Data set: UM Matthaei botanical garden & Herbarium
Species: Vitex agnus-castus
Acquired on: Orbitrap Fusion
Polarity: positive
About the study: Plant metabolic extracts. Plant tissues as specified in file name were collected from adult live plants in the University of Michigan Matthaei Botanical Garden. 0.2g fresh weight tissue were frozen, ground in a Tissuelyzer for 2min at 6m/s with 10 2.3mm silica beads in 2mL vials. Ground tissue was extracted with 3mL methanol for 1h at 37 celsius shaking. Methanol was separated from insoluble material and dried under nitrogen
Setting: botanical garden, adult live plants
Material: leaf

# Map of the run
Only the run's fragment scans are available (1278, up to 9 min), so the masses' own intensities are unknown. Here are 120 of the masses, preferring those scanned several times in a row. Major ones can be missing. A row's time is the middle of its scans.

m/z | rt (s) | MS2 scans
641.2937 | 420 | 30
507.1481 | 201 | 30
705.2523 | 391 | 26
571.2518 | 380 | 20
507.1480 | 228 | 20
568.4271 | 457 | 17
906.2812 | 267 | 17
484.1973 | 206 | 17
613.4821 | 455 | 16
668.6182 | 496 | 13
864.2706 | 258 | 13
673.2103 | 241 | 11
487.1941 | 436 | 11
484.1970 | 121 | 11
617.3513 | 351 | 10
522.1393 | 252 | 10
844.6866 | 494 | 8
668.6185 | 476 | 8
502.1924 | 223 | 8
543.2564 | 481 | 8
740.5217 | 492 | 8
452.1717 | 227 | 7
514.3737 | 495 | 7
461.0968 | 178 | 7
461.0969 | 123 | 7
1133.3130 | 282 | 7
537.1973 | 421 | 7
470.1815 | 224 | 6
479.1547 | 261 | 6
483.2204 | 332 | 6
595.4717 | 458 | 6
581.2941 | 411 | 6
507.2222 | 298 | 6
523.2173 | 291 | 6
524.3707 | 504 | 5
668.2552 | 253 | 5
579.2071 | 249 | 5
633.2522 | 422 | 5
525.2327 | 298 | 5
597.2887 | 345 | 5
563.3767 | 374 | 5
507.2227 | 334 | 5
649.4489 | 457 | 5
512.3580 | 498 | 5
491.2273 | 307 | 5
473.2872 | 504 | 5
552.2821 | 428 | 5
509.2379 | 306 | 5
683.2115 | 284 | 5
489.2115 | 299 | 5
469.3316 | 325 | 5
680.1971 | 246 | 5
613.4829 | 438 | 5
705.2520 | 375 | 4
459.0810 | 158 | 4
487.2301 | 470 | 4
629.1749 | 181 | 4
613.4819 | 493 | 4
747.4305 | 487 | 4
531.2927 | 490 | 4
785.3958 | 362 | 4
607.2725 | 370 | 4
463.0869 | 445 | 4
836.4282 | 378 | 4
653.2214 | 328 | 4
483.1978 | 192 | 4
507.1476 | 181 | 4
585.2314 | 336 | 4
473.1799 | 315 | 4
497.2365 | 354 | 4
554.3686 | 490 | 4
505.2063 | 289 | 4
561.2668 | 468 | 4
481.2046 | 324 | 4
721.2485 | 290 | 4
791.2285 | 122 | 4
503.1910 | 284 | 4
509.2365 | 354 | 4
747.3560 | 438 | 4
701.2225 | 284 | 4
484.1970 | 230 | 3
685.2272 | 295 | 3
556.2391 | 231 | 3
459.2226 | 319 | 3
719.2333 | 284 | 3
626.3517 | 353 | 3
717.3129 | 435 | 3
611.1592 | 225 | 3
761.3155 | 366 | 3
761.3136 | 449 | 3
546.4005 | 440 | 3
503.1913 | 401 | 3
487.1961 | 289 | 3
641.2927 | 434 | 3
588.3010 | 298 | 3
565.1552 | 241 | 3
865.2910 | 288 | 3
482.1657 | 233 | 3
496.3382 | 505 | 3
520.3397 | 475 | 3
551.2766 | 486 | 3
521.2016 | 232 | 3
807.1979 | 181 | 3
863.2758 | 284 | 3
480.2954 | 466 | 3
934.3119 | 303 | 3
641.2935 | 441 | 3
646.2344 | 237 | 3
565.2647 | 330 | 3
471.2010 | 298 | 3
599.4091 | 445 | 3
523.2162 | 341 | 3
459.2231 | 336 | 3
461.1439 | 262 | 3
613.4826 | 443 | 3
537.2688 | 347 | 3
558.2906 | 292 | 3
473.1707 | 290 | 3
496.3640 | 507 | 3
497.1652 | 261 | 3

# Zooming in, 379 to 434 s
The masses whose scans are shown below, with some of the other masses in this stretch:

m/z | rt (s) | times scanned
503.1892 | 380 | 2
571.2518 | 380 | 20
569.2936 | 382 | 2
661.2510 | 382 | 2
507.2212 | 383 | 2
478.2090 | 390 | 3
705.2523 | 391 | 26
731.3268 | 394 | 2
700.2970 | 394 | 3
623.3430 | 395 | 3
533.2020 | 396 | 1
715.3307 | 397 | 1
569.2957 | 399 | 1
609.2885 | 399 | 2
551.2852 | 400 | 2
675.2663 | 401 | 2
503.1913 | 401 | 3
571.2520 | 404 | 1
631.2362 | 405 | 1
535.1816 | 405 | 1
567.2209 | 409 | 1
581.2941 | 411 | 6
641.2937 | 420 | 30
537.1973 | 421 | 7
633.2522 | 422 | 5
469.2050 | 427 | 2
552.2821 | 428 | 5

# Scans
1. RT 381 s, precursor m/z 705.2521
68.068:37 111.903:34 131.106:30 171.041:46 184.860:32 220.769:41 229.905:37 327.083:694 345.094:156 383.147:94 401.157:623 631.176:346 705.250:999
Likely formula C36H42O13 ([M+Na]+, ion C36H42NaO13+). Estimated probability 0.91.
Peak assignments: m/z 131.106 C7H15O2+; m/z 327.083 C16H16NaO6+; m/z 345.094 C16H18NaO7+; m/z 383.147 C20H24NaO6+; m/z 401.157 C20H26NaO7+; m/z 705.250 C36H42NaO13+ precursor

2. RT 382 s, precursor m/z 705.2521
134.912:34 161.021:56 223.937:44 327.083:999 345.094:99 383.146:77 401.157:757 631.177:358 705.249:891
Likely formula C36H42O13 ([M+Na]+, ion C36H42NaO13+). Estimated probability 0.91.
Peak assignments: m/z 161.021 C7H6NaO3+; m/z 327.083 C16H16NaO6+; m/z 345.094 C16H18NaO7+; m/z 383.146 C20H24NaO6+; m/z 401.157 C20H26NaO7+; m/z 631.177 C32H32NaO12+ (C4H10O lost); m/z 705.249 C36H42NaO13+ precursor

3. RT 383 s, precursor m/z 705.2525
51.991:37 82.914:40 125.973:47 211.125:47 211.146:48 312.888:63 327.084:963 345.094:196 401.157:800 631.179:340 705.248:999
Likely formula C36H42O13 ([M+Na]+, ion C36H42NaO13+). Estimated probability 0.90.
Peak assignments: m/z 327.084 C16H16NaO6+; m/z 345.094 C16H18NaO7+; m/z 401.157 C20H26NaO7+; m/z 631.179 C32H32NaO12+ (C4H10O lost); m/z 705.248 C36H42NaO13+ precursor

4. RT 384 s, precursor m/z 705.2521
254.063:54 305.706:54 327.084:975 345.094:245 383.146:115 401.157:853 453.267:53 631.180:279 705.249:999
Likely formula C36H42O13 ([M+Na]+, ion C36H42NaO13+). Estimated probability 0.91.
Peak assignments: m/z 327.084 C16H16NaO6+; m/z 345.094 C16H18NaO7+; m/z 383.146 C20H24NaO6+; m/z 401.157 C20H26NaO7+; m/z 631.180 C32H32NaO12+ (C4H10O lost); m/z 705.249 C36H42NaO13+ precursor

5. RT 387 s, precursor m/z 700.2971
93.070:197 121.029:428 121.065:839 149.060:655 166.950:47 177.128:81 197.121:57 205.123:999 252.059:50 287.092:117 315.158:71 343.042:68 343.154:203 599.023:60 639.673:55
Elutes with scan 1, and together they fit one molecule, C36H42O13, as [M+Na]+ there and [M+NH4]+ here. That would make the ion C36H46NO13+.
Peak assignments: m/z 93.070 C7H9+; m/z 121.029 C7H5O2+; m/z 121.065 C8H9O+; m/z 149.060 C9H9O2+; m/z 177.128 C12H17O+; m/z 205.123 C13H17O2+; m/z 287.092 C16H15O5+; m/z 315.158 C19H23O4+; m/z 343.154 C20H23O5+

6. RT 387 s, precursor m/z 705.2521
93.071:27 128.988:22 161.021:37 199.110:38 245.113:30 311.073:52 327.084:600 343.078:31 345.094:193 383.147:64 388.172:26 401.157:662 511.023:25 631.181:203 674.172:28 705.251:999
Likely formula C36H42O13 ([M+Na]+, ion C36H42NaO13+). Estimated probability 0.90.
Peak assignments: m/z 93.071 C7H9+; m/z 161.021 C7H6NaO3+; m/z 199.110 C12H16NaO+; m/z 311.073 C12H16NaO8+; m/z 327.084 C16H16NaO6+; m/z 343.078 C16H16NaO7+; m/z 345.094 C16H18NaO7+; m/z 383.147 C20H24NaO6+; m/z 401.157 C20H26NaO7+; m/z 631.181 C32H32NaO12+ (C4H10O lost); m/z 705.251 C36H42NaO13+ precursor

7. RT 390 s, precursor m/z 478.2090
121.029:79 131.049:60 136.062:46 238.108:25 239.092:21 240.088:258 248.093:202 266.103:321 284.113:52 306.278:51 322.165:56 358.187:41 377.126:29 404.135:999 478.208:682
Tentative formulas, best first: C24H32NO9+ 0.13.

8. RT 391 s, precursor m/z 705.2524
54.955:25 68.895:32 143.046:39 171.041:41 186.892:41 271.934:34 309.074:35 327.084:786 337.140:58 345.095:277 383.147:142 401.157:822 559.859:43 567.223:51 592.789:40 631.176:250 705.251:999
Likely formula C36H42O13 ([M+Na]+, ion C36H42NaO13+). Estimated probability 0.90.
Peak assignments: m/z 171.041 C9H8NaO2+; m/z 309.074 C16H14NaO5+; m/z 327.084 C16H16NaO6+; m/z 337.140 C19H22NaO4+; m/z 345.095 C16H18NaO7+; m/z 383.147 C20H24NaO6+; m/z 401.157 C20H26NaO7+; m/z 705.251 C36H42NaO13+ precursor

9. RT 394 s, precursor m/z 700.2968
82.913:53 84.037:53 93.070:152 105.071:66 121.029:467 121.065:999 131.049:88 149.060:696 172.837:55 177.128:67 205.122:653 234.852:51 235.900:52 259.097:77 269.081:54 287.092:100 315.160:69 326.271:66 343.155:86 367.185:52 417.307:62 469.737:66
This mass peaks at the same time as that of scan 1, and together they fit one molecule, C36H42O13, as [M+Na]+ there and [M+NH4]+ here. So this ion is probably C36H46NO13+.
Peak assignments: m/z 93.070 C7H9+; m/z 105.071 C8H9+; m/z 121.029 C7H5O2+; m/z 121.065 C8H9O+; m/z 131.049 C9H7O+; m/z 149.060 C9H9O2+; m/z 177.128 C12H17O+; m/z 205.122 C13H17O2+; m/z 259.097 C15H15O4+; m/z 269.081 C16H13O4+; m/z 287.092 C16H15O5+; m/z 315.160 C19H23O4+; m/z 326.271 C19H36NO3+; m/z 343.155 C20H23O5+

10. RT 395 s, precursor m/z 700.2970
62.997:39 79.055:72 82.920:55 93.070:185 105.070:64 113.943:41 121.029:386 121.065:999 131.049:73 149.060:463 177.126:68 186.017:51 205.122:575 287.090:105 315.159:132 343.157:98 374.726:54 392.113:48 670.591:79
This mass peaks at the same time as that of scan 1, and together they fit one molecule, C36H42O13, as [M+Na]+ there and [M+NH4]+ here. So this ion is probably C36H46NO13+.
Peak assignments: m/z 79.055 C6H7+; m/z 93.070 C7H9+; m/z 105.070 C8H9+; m/z 121.029 C7H5O2+; m/z 121.065 C8H9O+; m/z 131.049 C9H7O+; m/z 149.060 C9H9O2+; m/z 205.122 C13H17O2+; m/z 287.090 C16H15O5+; m/z 315.159 C19H23O4+; m/z 392.113 C22H18NO6+

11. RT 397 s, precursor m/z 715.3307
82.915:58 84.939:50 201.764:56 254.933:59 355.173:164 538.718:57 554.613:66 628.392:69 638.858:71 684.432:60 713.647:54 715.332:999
Best ion formula, uncertain: C36H52NaO13+. This scan alone may not settle the call.

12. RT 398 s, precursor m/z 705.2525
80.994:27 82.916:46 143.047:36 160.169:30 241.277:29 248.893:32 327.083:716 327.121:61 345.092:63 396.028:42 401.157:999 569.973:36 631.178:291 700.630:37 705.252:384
Likely formula C36H42O13 ([M+Na]+, ion C36H42NaO13+). Estimated probability 0.89.
Peak assignments: m/z 327.083 C16H16NaO6+; m/z 327.121 C17H20NaO5+; m/z 345.092 C25H13O2+; m/z 401.157 C20H26NaO7+; m/z 631.178 C32H32NaO12+ (C4H10O lost); m/z 705.252 C36H42NaO13+ precursor

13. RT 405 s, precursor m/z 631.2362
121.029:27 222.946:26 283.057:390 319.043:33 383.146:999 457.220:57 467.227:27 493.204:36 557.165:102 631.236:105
Best ion formula, uncertain: C30H40NaO13+. Estimated probability 0.83.
Peak assignments: m/z 283.057 C14H12NaO5+; m/z 383.146 C20H24NaO6+; m/z 457.220 C24H34NaO7+; m/z 557.165 C26H30NaO12+ (C4H10O lost); m/z 631.236 C30H40NaO13+ precursor

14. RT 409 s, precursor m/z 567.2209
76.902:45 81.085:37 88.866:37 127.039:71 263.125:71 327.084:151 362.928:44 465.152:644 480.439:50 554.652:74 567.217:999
Tentative formulas, best first: C29H36NaO10+ 0.36. Small ions: 127.039 C6H7O3+.

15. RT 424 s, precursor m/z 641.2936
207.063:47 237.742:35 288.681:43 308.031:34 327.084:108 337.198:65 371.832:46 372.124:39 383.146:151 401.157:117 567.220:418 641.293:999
Best ion formula, uncertain: C33H46NaO11+. Estimated probability 0.68.
Peak assignments: m/z 207.063 C9H12NaO4+; m/z 327.084 C16H16NaO6+; m/z 337.198 C17H30NaO5+; m/z 383.146 C20H24NaO6+; m/z 401.157 C20H26NaO7+; m/z 567.220 C29H36NaO10+ (C4H10O lost); m/z 641.293 C33H46NaO11+ precursor

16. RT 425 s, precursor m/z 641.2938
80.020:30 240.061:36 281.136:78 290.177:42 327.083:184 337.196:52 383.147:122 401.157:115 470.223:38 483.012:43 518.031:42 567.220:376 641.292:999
Best ion formula, uncertain: C33H46NaO11+. Estimated probability 0.68.
Peak assignments: m/z 281.136 C13H22NaO5+; m/z 327.083 C16H16NaO6+; m/z 337.196 C26H25+; m/z 383.147 C20H24NaO6+; m/z 401.157 C20H26NaO7+; m/z 567.220 C29H36NaO10+ (C4H10O lost); m/z 641.292 C33H46NaO11+ precursor

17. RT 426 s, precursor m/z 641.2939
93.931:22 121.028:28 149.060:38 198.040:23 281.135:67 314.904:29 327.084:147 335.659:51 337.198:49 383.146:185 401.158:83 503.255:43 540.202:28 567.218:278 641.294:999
Best ion formula, uncertain: C33H46NaO11+. Estimated probability 0.68.
Peak assignments: m/z 121.028 C7H5O2+; m/z 149.060 C9H9O2+; m/z 281.135 C13H22NaO5+; m/z 327.084 C16H16NaO6+; m/z 337.198 C17H30NaO5+; m/z 383.146 C20H24NaO6+; m/z 567.218 C29H36NaO10+ (C4H10O lost); m/z 641.294 C33H46NaO11+ precursor

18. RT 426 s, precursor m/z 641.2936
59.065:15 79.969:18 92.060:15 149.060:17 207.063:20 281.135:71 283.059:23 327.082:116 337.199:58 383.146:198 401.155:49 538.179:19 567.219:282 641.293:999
Best ion formula, uncertain: C33H46NaO11+. Estimated probability 0.68.
Peak assignments: m/z 149.060 C9H9O2+; m/z 207.063 C9H12NaO4+; m/z 281.135 C13H22NaO5+; m/z 283.059 C14H12NaO5+; m/z 337.199 C17H30NaO5+; m/z 383.146 C20H24NaO6+; m/z 567.219 C29H36NaO10+ (C4H10O lost); m/z 641.293 C33H46NaO11+ precursor

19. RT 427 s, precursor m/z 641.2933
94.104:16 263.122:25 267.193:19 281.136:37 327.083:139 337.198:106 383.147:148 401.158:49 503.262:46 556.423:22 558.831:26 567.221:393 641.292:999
Best ion formula, uncertain: C33H46NaO11+. Estimated probability 0.68.
Peak assignments: m/z 267.193 C14H28NaO3+; m/z 281.136 C13H22NaO5+; m/z 327.083 C16H16NaO6+; m/z 337.198 C17H30NaO5+; m/z 383.147 C20H24NaO6+; m/z 503.262 C26H40NaO8+; m/z 567.221 C29H36NaO10+ (C4H10O lost); m/z 641.292 C33H46NaO11+ precursor

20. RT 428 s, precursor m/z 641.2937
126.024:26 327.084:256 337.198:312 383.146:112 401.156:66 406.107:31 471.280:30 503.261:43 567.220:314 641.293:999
Best ion formula, uncertain: C33H46NaO11+. Estimated probability 0.68.
Peak assignments: m/z 327.084 C16H16NaO6+; m/z 337.198 C17H30NaO5+; m/z 383.146 C20H24NaO6+; m/z 401.156 C20H26NaO7+; m/z 503.261 C26H40NaO8+; m/z 567.220 C29H36NaO10+ (C4H10O lost); m/z 641.293 C33H46NaO11+ precursor

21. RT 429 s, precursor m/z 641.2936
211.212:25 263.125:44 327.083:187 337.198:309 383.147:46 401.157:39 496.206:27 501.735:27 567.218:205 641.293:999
Best ion formula, uncertain: C33H46NaO11+. Estimated probability 0.68.
Peak assignments: m/z 263.125 C13H20NaO4+; m/z 327.083 C16H16NaO6+; m/z 337.198 C17H30NaO5+; m/z 383.147 C20H24NaO6+; m/z 401.157 C20H26NaO7+; m/z 567.218 C29H36NaO10+ (C4H10O lost); m/z 641.293 C33H46NaO11+ precursor

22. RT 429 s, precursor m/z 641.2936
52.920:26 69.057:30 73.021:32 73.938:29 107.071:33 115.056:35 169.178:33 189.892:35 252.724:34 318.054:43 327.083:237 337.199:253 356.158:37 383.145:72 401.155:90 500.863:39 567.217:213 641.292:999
Likely formula C33H46O11 ([M+Na]+, ion C33H46NaO11+). This scan alone may not settle the call. Estimated probability 0.71.
Peak assignments: m/z 107.071 C4H11O3+; m/z 318.054 C19H10O5+•; m/z 327.083 C16H16NaO6+; m/z 337.199 C17H30NaO5+; m/z 383.145 C20H24NaO6+; m/z 401.155 C20H26NaO7+; m/z 641.292 C33H46NaO11+ precursor

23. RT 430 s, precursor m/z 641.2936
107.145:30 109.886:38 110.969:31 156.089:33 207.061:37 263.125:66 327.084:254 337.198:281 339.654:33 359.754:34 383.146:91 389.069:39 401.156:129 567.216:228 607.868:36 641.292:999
Best ion formula, uncertain: C33H46NaO11+. Estimated probability 0.68.
Peak assignments: m/z 110.969 C2NaO4+; m/z 263.125 C13H20NaO4+; m/z 327.084 C16H16NaO6+; m/z 337.198 C17H30NaO5+; m/z 383.146 C20H24NaO6+; m/z 401.156 C20H26NaO7+; m/z 641.292 C33H46NaO11+ precursor

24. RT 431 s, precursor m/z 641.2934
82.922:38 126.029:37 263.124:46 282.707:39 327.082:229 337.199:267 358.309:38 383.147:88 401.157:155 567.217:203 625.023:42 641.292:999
Best ion formula, uncertain: C33H46NaO11+. Estimated probability 0.68.
Peak assignments: m/z 337.199 C17H30NaO5+; m/z 383.147 C20H24NaO6+; m/z 401.157 C20H26NaO7+; m/z 641.292 C33H46NaO11+ precursor

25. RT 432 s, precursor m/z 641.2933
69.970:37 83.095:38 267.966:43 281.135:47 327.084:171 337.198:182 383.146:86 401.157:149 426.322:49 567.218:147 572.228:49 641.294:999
Best ion formula, uncertain: C33H46NaO11+. Estimated probability 0.68.
Peak assignments: m/z 281.135 C13H22NaO5+; m/z 327.084 C16H16NaO6+; m/z 337.198 C17H30NaO5+; m/z 383.146 C20H24NaO6+; m/z 401.157 C20H26NaO7+; m/z 567.218 C29H36NaO10+ (C4H10O lost); m/z 641.294 C33H46NaO11+ precursor

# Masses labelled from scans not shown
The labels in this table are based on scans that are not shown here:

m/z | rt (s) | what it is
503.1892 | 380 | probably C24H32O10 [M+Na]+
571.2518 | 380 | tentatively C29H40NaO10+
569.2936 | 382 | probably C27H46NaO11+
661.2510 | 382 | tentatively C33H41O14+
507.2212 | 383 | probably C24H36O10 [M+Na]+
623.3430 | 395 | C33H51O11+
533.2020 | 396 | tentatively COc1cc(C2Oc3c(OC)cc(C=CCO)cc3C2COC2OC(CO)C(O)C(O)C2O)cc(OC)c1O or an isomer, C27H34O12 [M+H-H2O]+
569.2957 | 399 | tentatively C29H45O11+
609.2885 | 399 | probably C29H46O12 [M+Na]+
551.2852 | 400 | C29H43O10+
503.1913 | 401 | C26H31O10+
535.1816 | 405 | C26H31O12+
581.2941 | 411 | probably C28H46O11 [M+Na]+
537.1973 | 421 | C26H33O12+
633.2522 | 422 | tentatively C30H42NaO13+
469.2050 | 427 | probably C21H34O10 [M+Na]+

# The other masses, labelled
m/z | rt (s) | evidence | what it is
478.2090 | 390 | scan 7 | unknown
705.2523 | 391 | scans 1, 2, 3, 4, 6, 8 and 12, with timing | probably [M+Na]+ of the molecule that gives 700.2970 (C36H42O13)
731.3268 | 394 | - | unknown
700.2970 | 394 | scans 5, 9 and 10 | probably C36H42O13 [M+NH4]+
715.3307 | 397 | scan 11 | tentatively C36H52NaO13+
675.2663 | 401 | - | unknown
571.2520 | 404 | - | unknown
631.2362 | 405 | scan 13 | tentatively C30H40NaO13+
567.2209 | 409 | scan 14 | unknown
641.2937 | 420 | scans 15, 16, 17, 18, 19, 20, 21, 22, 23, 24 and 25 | probably C33H46O11 [M+Na]+
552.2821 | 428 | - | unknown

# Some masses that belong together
- At 394 s, 2 masses probably come from one molecule, C36H42O13: 700.2970 [M+NH4]+ and 705.2523 [M+Na]+.